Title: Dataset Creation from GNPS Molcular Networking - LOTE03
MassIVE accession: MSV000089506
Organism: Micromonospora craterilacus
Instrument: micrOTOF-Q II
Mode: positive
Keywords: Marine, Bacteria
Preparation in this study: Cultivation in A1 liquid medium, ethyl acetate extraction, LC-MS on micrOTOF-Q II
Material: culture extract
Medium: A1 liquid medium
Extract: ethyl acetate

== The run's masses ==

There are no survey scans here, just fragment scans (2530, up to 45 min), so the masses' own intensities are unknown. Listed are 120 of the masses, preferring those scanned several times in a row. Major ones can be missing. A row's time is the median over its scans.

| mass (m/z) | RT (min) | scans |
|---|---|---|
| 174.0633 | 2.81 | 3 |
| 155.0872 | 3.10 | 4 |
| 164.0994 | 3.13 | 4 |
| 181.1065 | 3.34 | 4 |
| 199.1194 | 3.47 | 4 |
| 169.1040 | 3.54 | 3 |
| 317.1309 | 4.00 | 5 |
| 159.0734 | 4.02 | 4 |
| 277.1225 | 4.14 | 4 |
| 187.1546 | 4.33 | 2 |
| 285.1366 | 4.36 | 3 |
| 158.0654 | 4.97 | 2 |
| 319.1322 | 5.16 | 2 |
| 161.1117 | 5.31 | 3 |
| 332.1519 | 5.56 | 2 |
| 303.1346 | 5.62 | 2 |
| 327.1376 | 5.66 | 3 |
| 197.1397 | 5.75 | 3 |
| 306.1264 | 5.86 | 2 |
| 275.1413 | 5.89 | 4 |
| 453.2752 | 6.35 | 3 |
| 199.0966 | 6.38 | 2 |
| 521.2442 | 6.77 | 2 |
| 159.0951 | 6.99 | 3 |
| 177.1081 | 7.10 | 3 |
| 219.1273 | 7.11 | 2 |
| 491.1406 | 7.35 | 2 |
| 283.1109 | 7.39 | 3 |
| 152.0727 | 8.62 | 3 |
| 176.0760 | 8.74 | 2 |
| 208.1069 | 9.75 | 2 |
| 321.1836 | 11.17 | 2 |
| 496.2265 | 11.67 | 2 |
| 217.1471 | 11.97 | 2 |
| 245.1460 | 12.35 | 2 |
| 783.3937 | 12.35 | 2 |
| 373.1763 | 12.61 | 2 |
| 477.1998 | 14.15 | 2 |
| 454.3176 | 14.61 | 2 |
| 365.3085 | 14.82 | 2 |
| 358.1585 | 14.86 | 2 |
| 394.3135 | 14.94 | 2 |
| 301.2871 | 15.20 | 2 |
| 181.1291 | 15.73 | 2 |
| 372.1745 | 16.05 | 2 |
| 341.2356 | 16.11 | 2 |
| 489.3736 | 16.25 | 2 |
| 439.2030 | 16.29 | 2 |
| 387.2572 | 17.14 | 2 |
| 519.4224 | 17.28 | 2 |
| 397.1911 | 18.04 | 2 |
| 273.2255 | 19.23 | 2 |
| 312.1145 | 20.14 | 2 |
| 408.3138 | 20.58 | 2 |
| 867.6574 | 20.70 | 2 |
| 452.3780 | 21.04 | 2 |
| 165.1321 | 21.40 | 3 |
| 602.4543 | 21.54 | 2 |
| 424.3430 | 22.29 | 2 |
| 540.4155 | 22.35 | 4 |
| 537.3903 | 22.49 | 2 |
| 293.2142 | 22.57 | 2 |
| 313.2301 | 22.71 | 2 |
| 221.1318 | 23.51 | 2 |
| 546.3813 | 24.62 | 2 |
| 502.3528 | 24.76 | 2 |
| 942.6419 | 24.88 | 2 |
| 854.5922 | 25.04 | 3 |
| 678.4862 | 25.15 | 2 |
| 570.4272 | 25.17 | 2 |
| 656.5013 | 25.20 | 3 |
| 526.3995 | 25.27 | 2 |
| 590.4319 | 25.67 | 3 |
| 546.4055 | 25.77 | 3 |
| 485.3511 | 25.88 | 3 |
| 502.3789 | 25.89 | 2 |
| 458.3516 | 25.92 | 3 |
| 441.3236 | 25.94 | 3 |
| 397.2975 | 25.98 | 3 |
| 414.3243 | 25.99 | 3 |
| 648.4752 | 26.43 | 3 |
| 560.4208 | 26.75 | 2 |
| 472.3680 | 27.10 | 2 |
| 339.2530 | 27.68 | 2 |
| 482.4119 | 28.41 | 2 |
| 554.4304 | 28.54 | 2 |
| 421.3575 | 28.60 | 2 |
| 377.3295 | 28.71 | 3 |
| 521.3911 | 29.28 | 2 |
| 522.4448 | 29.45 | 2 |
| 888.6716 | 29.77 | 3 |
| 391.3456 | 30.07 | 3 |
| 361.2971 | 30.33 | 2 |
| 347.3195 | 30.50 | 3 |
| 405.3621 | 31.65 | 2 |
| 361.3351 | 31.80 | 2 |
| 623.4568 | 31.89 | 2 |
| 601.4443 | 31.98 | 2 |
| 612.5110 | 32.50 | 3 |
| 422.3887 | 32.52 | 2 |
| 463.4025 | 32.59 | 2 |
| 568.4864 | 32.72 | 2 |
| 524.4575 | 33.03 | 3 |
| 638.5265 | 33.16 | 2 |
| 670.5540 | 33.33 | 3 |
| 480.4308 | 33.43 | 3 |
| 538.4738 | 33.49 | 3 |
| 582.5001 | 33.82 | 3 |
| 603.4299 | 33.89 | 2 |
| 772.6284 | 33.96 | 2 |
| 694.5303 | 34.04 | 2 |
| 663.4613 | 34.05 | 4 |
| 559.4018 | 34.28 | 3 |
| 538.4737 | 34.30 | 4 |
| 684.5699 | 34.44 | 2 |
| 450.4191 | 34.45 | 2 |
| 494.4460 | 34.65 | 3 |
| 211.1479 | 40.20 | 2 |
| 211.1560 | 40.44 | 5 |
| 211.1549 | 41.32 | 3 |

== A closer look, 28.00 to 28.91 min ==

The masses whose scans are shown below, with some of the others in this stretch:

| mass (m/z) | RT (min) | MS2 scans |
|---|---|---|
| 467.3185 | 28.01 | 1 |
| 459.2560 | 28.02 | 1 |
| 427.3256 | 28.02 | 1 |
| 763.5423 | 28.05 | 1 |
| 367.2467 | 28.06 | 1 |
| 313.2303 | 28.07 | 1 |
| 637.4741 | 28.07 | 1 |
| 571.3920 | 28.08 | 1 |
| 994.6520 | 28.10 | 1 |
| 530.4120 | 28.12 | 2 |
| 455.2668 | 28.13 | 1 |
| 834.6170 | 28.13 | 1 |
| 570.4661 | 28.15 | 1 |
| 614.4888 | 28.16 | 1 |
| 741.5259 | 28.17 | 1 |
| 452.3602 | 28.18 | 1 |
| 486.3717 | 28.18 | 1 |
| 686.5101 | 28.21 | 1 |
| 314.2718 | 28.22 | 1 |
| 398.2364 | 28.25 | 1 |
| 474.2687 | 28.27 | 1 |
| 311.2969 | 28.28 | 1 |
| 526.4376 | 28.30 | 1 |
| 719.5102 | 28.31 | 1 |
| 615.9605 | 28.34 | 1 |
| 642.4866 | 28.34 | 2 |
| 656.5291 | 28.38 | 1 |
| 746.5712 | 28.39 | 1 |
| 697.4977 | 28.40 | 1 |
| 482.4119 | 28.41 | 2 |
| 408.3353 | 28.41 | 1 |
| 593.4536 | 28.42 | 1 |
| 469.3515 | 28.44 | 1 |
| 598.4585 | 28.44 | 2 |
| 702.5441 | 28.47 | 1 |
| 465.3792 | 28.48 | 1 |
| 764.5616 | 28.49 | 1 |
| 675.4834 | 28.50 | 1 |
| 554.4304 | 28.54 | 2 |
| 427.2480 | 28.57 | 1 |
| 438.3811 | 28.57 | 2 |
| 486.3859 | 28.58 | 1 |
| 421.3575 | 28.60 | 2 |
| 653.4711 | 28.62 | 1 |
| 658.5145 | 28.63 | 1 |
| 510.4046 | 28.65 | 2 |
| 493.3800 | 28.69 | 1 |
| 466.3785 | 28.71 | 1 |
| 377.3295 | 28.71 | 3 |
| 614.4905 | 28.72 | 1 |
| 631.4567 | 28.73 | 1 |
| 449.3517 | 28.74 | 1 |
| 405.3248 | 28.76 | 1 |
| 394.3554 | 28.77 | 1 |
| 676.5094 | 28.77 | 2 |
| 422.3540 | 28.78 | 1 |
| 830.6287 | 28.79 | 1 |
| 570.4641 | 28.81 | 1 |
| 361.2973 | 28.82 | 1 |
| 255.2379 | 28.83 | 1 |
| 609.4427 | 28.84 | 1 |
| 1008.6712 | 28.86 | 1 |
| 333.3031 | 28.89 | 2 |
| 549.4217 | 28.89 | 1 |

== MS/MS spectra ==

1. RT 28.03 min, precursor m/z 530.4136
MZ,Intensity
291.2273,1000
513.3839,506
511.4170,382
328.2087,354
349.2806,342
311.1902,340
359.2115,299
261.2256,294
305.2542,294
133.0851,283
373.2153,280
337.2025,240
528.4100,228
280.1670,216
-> Tentative composition C29H56NO7+. This scan alone may not settle the call. Much of the strong signal is not assigned to this ion.

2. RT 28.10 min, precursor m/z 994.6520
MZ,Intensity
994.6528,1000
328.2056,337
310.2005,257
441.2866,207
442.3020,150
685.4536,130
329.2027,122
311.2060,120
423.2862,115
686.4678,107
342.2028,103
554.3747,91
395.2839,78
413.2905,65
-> Tentative composition C50H88N7O13+.
Possible structures for C50H87N7O13 [M+H]+ (probability): CCCCCCCCCC1CC(=O)NC(CCC(=O)O)C(=O)NC(CC(C)C)C(=O)NC(CC(C)C)C(=O)NC(C(C)C)C(=O)NC(CC(=O)O)C(=O)NC(CC(C)C)C(=O)NC(CC(C)C)C(=O)O1 0.20 | Lipopeptide NO, CC(C)CCCCCCC1CC(=O)NC(CCC(=O)O)C(=O)NC(CC(C)C)C(=O)NC(CC(C)C)C(=O)NC(C(C)C)C(=O)NC(CC(=O)O)C(=O)NC(CC(C)C)C(=O)NC(CC(C)C)C(=O)O1 0.15 | other 0.65

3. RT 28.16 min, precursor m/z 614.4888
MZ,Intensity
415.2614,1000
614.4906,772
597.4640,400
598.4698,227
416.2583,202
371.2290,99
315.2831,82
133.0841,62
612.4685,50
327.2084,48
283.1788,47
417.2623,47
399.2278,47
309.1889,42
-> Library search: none. Candidate ion formulas, none certain: C37H64N3O4+ 0.37. Mass differences fit NH3 to 597.4640.

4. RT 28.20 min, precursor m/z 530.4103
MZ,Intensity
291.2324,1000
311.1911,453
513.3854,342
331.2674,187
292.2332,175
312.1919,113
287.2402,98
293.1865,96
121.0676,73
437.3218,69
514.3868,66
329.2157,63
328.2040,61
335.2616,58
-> Tentative composition C29H56NO7+.
Fragment ions: m/z 513.3854 C29H53O7+ loss of NH3 | m/z 437.3218 C26H45O5+ | m/z 291.2324 C19H31O2+ | m/z 287.2402 C20H31O+

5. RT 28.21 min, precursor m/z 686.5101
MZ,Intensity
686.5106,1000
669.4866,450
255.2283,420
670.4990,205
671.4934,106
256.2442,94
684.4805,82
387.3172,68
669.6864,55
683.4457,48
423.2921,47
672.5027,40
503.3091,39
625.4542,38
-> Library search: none. Formula: undetermined. Mass differences fit NH3 to 669.4866.

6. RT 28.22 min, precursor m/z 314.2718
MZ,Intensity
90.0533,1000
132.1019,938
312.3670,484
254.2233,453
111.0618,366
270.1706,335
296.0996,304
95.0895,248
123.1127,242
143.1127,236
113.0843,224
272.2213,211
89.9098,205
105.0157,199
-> C18H36NO3+; most likely C18H35NO3 as [M+H]+. No structure assigned.

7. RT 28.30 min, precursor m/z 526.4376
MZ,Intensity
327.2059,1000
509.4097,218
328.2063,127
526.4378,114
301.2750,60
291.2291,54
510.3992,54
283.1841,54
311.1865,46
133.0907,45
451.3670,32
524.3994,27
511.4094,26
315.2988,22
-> Tentative composition C27H60NO8+. This scan alone may not settle the call. Much of the strong signal is not assigned to this ion.

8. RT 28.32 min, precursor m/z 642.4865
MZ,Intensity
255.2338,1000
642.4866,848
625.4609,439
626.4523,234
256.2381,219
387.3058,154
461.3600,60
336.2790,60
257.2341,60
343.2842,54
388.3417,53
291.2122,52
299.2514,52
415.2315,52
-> The ion is C32H68NO11+.
Fragment ions: m/z 642.4866 C32H68NO11+ precursor | m/z 626.4523 C31H64NO11+ loss of CH4 | m/z 388.3417 C22H46NO4+ | m/z 343.2842 C20H39O4+ | m/z 291.2122 C22H27+ | m/z 255.2338 C16H31O2+

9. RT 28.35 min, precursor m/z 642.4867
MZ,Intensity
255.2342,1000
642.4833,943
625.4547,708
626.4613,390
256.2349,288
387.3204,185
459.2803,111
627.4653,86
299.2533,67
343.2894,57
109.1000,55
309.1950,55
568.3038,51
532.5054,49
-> Tentatively CCCCCCCCCCCCCC(=O)OCCOCCOCCOCCOCCOCCOCCOCCOCCO or a related isomer (C32H64O11, [M+NH4]+). This scan alone may not settle the call.
Fragment ions: m/z 642.4833 C32H68NO11+ precursor | m/z 625.4547 C32H65O11+ loss of NH3 | m/z 459.2803 C20H43O11+ loss of C12H25N | m/z 255.2342 C16H31O2+ | m/z 109.1000 C8H13+

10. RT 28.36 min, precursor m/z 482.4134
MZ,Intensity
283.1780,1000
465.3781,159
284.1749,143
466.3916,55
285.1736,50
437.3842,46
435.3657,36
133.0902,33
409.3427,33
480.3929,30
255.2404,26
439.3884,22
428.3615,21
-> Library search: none. Candidate ion formulas, none certain: C31H52N3O+ 0.23.

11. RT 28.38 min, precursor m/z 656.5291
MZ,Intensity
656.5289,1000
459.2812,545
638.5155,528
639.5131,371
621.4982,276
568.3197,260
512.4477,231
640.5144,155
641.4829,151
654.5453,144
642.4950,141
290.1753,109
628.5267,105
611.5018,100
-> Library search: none. Formula: undetermined. Mass differences fit H2O to 638.5155, CH3NO to 611.5018.

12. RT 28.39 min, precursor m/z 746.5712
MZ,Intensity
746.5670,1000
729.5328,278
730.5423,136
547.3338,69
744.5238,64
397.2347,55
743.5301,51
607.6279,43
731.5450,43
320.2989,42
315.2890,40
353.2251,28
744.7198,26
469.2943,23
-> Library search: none. Candidate ion formulas, none certain: C41H81NO8P+ 0.20.

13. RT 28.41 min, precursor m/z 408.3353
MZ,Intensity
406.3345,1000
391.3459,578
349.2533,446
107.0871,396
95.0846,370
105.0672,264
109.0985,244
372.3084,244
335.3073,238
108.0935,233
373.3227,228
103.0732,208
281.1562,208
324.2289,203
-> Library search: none. Formula: undetermined. Small ions: 107.0871 C8H11+.

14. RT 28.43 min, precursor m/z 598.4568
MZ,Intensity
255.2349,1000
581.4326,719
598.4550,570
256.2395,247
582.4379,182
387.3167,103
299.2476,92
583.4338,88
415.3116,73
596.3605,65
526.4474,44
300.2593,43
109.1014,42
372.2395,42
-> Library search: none. Candidate ion formulas, none certain: C36H60N3O4+ 0.30. Mass differences fit NH3 to 581.4326.

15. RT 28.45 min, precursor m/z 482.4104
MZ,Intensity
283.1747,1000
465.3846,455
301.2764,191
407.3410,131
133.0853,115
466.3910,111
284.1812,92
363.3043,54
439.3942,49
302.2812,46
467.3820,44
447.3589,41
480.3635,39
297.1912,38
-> C25H56NO7+; most likely C25H52O7 as [M+NH4]+. No structure assigned.
Fragment ions: m/z 465.3846 C25H53O7+ loss of NH3 | m/z 283.1747 C12H27O7+ loss of C13H29N

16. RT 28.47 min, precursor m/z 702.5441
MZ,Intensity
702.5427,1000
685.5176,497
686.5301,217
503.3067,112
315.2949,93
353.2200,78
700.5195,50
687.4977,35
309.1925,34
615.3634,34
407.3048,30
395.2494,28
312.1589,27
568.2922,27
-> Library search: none. Candidate ion formulas, none certain: C41H72N3O6+ 0.27. Mass differences fit NH3 to 685.5176.

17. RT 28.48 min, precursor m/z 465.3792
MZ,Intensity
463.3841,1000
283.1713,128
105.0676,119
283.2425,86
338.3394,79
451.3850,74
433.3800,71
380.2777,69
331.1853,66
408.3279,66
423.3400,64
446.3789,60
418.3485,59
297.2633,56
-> The ion is C25H53O7+. This ion alone may not settle the call.

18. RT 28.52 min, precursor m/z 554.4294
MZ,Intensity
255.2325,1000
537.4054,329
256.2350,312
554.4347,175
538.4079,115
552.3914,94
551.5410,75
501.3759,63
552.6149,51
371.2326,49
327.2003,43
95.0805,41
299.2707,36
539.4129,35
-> C28H60NO9+; most likely C28H56O9 as [M+NH4]+. No structure assigned. Likely class: Fatty Acyls. This scan alone may not settle the call.
Possible structures for C28H56O9 [M+NH4]+ (probability): CCCCCCCCCCCCCC(=O)OCCOCCOCCOCCOCCOCCOCCO 0.45 | other 0.55
Fragment ions: m/z 537.4054 C28H57O9+ loss of NH3 | m/z 501.3759 C28H53O7+ loss of 2 H2O + NH3 | m/z 327.2003 C14H31O8+ | m/z 255.2325 C16H31O2+

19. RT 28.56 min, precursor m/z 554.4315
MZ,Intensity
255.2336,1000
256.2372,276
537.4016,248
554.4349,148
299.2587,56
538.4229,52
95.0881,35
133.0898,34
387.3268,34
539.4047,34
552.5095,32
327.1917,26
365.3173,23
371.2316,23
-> C28H60NO9+; most likely C28H56O9 as [M+NH4]+. No structure assigned. Likely class: Fatty Acyls.
Possible structures for C28H56O9 [M+NH4]+ (probability): CCCCCCCCCCCCCC(=O)OCCOCCOCCOCCOCCOCCOCCO 0.50 | other 0.50
Fragment ions: m/z 537.4016 C28H57O9+ loss of NH3 | m/z 299.2587 C18H35O3+ | m/z 255.2336 C16H31O2+

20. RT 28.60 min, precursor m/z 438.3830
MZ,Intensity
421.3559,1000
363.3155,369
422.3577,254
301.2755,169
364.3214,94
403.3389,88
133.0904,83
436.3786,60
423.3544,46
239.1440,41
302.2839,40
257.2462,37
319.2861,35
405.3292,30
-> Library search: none. Formula: undetermined. Mass differences fit NH3 to 421.3559.

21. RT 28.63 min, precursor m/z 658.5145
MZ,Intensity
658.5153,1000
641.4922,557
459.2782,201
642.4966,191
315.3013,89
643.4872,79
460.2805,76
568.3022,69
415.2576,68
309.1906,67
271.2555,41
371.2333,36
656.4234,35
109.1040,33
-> The ion is C33H72NO11+. This scan alone may not settle the call.

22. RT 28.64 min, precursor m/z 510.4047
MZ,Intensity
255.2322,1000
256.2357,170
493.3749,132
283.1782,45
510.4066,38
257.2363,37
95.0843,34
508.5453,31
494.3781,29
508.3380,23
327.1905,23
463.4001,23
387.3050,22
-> Tentatively CCCCCCCCCCCCCC(=O)OCCOCCOCCOCCOCCOCCO or a related isomer (C26H52O8, [M+NH4]+). Likely class: Fatty Acyls.
Fragment ions: m/z 510.4066 C26H56NO8+ precursor | m/z 493.3749 C26H53O8+ loss of NH3 | m/z 283.1782 C12H27O7+ | m/z 255.2322 C16H31O2+

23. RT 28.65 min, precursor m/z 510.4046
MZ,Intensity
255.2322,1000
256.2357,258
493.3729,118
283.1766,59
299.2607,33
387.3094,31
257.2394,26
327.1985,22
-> Tentatively CCCCCCCCCCCCCC(=O)OCCOCCOCCOCCOCCOCCO or a related isomer (C26H52O8, [M+NH4]+). Likely class: Fatty Acyls.
Fragment ions: m/z 493.3729 C26H53O8+ loss of NH3 | m/z 283.1766 C12H27O7+ | m/z 255.2322 C16H31O2+

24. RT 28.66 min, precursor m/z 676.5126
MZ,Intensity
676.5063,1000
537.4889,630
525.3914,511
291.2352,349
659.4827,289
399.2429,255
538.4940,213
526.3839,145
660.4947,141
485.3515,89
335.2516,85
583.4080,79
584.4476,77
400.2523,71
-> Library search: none. Candidate ion formulas, none certain: C35H70N3O9+ 0.27. Mass differences fit NH3 to 659.4827.

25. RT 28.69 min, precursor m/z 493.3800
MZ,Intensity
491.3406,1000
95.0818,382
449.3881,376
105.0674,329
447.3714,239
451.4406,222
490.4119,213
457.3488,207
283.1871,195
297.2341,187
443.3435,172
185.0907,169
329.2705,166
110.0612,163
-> Appears at about the same time as scan 22, and together they fit one molecule, C26H52O8, as [M+NH4]+ there and [M+H]+ here. So this ion is probably C26H53O8+.

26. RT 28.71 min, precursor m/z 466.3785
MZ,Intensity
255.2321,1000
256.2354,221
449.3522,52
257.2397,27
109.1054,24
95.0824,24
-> Tentatively CCCCCCCCCCCCCC(=O)OCCOCCOCCOCCOCCO or a related isomer (C24H48O7, [M+NH4]+). Likely class: Fatty Acyls.
Fragment ions: m/z 449.3522 C24H49O7+ loss of NH3 | m/z 255.2321 C16H31O2+

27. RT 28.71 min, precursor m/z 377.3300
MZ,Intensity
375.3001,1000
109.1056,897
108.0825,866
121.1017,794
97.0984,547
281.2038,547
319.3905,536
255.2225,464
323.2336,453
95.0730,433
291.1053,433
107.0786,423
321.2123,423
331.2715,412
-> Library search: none. Formula: undetermined. Small ions: 108.0825 C7H10N+.

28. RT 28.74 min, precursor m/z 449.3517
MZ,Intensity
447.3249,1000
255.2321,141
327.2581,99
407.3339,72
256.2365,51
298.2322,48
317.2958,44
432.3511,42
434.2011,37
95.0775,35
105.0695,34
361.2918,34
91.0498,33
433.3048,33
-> Elutes with scan 26, and the two masses fit one molecule, C24H48O7, as [M+NH4]+ there and [M+H]+ here. That would make the ion C24H49O7+.

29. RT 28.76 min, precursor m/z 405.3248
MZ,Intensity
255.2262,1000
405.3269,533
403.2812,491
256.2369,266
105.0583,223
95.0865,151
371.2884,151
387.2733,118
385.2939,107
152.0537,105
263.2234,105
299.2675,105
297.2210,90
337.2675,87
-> Tentative composition C22H45O6+. This ion alone may not settle the call. Much of the strong signal is not assigned to this ion.

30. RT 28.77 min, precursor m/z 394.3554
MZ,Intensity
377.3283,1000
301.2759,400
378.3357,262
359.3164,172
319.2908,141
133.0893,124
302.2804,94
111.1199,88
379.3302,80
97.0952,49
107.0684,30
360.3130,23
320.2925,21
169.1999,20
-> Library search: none. Formula: undetermined. Mass differences fit NH3 to 377.3283, H2O + NH3 to 359.3164.

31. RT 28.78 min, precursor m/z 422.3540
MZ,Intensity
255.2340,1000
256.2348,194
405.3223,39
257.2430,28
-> The ion is C22H48NO6+. Much of the strong signal is not assigned to this ion.

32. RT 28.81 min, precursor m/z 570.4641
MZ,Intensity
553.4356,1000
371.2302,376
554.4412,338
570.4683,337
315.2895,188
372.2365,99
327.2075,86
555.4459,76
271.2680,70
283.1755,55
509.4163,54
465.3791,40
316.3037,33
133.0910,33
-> C29H64NO9+; most likely C29H60O9 as [M+NH4]+. No structure assigned. Likely class: Organooxygen compounds.
Possible structures for C29H60O9 [M+NH4]+ (probability): CCCCCCCCCCCCCOCCOCCOCCOCCOCCOCCOCCOCCO 0.24 | other 0.76
Fragment ions: m/z 553.4356 C29H61O9+ loss of NH3 | m/z 371.2302 C16H35O9+ loss of C13H29N | m/z 283.1755 C12H27O7+

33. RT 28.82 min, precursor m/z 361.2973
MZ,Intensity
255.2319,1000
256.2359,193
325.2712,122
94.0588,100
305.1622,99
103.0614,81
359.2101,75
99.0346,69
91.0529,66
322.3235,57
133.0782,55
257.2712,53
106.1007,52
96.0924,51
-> Tentative composition C20H41O5+.
Possible structures for C20H40O5 [M+H]+ (probability): 2-[2-(2-hydroxyethoxy)ethoxy]ethyl tetradecanoate, CCCCCCCCCCCCCC(=O)OCCOCCOCCO 0.38 | 2-[2-(2-hydroxyethoxy)ethoxy]ethyl 2-butyl-4-ethyloctanoate, CCCCC(CC)CC(CCCC)C(=O)OCCOCCOCCO 0.03 | other 0.59
Fragment ions: m/z 325.2712 C20H37O3+ loss of 2 H2O | m/z 255.2319 C16H31O2+ loss of C4H10O3 | m/z 91.0529 C7H7+

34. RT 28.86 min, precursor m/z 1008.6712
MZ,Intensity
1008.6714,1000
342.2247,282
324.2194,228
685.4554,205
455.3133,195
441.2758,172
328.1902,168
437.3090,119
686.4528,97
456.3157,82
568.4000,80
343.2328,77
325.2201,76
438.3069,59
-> C51H90N7O13+; most likely C51H89N7O13 as [M+H]+. No structure assigned.
Possible structures for C51H89N7O13 [M+H]+ (probability): Surfactin A, CC(C)CCCCCCCC1CC(=O)NC(CCC(=O)O)C(=O)NC(CC(C)C)C(=O)NC(CC(C)C)C(=O)NC(C(C)C)C(=O)NC(CC(=O)O)C(=O)NC(CC(C)C)C(=O)NC(CC(C)C)C(=O)O1 0.09 | CCC(C)C1NC(=O)C(CC(C)C)NC(=O)C(CC(=O)O)NC(=O)C(C(C)C)NC(=O)C(CC(C)C)NC(=O)C(CC(C)C)NC(=O)C(CCC(=O)O)NC(=O)CC(CCCCCCCC(C)C)OC1=O 0.03 | other 0.88

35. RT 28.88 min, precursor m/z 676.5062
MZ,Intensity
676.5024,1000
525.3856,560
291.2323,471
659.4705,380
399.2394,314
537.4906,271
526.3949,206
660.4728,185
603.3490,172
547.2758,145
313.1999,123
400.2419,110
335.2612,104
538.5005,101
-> Tentative composition C36H70NO10+.
Fragment ions: m/z 676.5024 C36H70NO10+ precursor | m/z 659.4705 C36H67O10+ loss of NH3 | m/z 537.4906 C34H65O4+ loss of C2H5NO6 | m/z 526.3949 C26H56NO9+ loss of C10H14O | m/z 313.1999 C17H29O5+ | m/z 291.2323 C19H31O2+

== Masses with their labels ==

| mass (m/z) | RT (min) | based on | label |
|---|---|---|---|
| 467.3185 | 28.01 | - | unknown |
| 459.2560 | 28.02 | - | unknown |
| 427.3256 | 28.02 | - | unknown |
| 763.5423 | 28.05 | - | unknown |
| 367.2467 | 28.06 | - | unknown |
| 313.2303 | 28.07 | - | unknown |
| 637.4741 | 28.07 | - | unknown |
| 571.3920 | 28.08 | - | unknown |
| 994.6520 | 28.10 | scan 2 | tentatively C50H88N7O13+ |
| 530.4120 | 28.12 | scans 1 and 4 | tentatively C29H56NO7+ (the spectrum may be mixed) |
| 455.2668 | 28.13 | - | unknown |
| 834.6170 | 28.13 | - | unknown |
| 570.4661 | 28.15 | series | likely a PEG-type polymer or detergent, one of a series with steps of C2H4O |
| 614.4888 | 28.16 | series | likely a PEG-type polymer or detergent, one of a series with steps of C2H4O |
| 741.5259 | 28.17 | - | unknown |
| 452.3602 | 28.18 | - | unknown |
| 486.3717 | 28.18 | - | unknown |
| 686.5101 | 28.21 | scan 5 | unknown |
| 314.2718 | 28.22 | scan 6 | probably C18H35NO3 [M+H]+ |
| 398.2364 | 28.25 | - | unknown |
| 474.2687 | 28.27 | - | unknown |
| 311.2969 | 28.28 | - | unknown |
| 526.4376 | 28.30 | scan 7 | tentatively C27H60NO8+ (the spectrum may be mixed), in a PEG-type series, so probably a contaminant |
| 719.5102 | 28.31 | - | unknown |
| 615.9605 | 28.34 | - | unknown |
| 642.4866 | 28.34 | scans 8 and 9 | tentatively CCCCCCCCCCCCCC(=O)OCCOCCOCCOCCOCCOCCOCCOCCOCCO or an isomer, C32H64O11 [M+NH4]+, usually a lab contaminant |
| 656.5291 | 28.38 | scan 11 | unknown |
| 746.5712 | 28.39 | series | likely a PEG-type polymer or detergent, one of a series with steps of C2H4O |
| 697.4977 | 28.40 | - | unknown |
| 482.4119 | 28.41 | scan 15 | probably C25H52O7 [M+NH4]+, in a PEG-type series, so probably a contaminant |
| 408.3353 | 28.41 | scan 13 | unknown |
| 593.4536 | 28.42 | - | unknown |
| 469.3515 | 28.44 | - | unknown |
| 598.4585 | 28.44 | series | likely a PEG-type polymer or detergent, one of a series with steps of C2H4O |
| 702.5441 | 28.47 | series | likely a PEG-type polymer or detergent, one of a series with steps of C2H4O |
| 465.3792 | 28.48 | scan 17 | probably C25H53O7+ |
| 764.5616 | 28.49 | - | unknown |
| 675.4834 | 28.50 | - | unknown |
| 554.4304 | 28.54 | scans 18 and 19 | probably C28H56O9 [M+NH4]+, in a PEG-type series, so probably a contaminant |
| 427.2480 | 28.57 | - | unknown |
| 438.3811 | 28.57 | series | likely a PEG-type polymer or detergent, one of a series with steps of C2H4O |
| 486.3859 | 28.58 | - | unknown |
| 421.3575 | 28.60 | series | likely a PEG-type polymer or detergent, one of a series with steps of C2H4O |
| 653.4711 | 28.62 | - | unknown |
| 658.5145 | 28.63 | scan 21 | probably C33H72NO11+ |
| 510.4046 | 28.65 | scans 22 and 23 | tentatively CCCCCCCCCCCCCC(=O)OCCOCCOCCOCCOCCOCCO or an isomer, C26H52O8 [M+NH4]+, usually a lab contaminant |
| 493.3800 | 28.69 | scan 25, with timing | probably [M+H]+ of the molecule that gives 510.4046 (tentatively CCCCCCCCCCCCCC(=O)OCCOCCOCCOCCOCCOCCO or an isomer), usually a lab contaminant |
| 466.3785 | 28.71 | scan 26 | tentatively CCCCCCCCCCCCCC(=O)OCCOCCOCCOCCOCCO or an isomer, C24H48O7 [M+NH4]+, usually a lab contaminant |
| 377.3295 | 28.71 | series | likely a PEG-type polymer or detergent, one of a series with steps of C2H4O |
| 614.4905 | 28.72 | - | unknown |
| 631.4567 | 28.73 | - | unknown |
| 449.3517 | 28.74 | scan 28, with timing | probably [M+H]+ of the molecule that gives 466.3785 (tentatively CCCCCCCCCCCCCC(=O)OCCOCCOCCOCCOCCO or an isomer), usually a lab contaminant |
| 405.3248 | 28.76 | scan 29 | tentatively C22H45O6+ (the spectrum may be mixed) |
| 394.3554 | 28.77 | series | likely a PEG-type polymer or detergent, one of a series with steps of C2H4O |
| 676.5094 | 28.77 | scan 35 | tentatively C36H70NO10+ |
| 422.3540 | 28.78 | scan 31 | probably C22H48NO6+ (the spectrum may be mixed), in a PEG-type series, so probably a contaminant |
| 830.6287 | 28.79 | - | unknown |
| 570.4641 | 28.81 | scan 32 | probably C29H60O9 [M+NH4]+, in a PEG-type series, so probably a contaminant |
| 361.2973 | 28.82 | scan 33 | tentatively C20H41O5+ |
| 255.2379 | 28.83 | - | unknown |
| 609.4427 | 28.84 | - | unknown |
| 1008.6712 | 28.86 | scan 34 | probably C51H89N7O13 [M+H]+ |
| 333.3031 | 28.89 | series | likely a PEG-type polymer or detergent, one of a series with steps of C2H4O |
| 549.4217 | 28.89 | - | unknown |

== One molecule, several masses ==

- At 28.65 min, 2 masses probably come from one molecule, tentatively CCCCCCCCCCCCCC(=O)OCCOCCOCCOCCOCCOCCO or an isomer (C26H52O8), usually a lab contaminant: 510.4046 [M+NH4]+ and 493.3800 [M+H]+.
- At 28.71 min, 2 masses probably come from one molecule, tentatively CCCCCCCCCCCCCC(=O)OCCOCCOCCOCCOCCO or an isomer (C24H48O7), usually a lab contaminant: 466.3785 [M+NH4]+ and 449.3517 [M+H]+.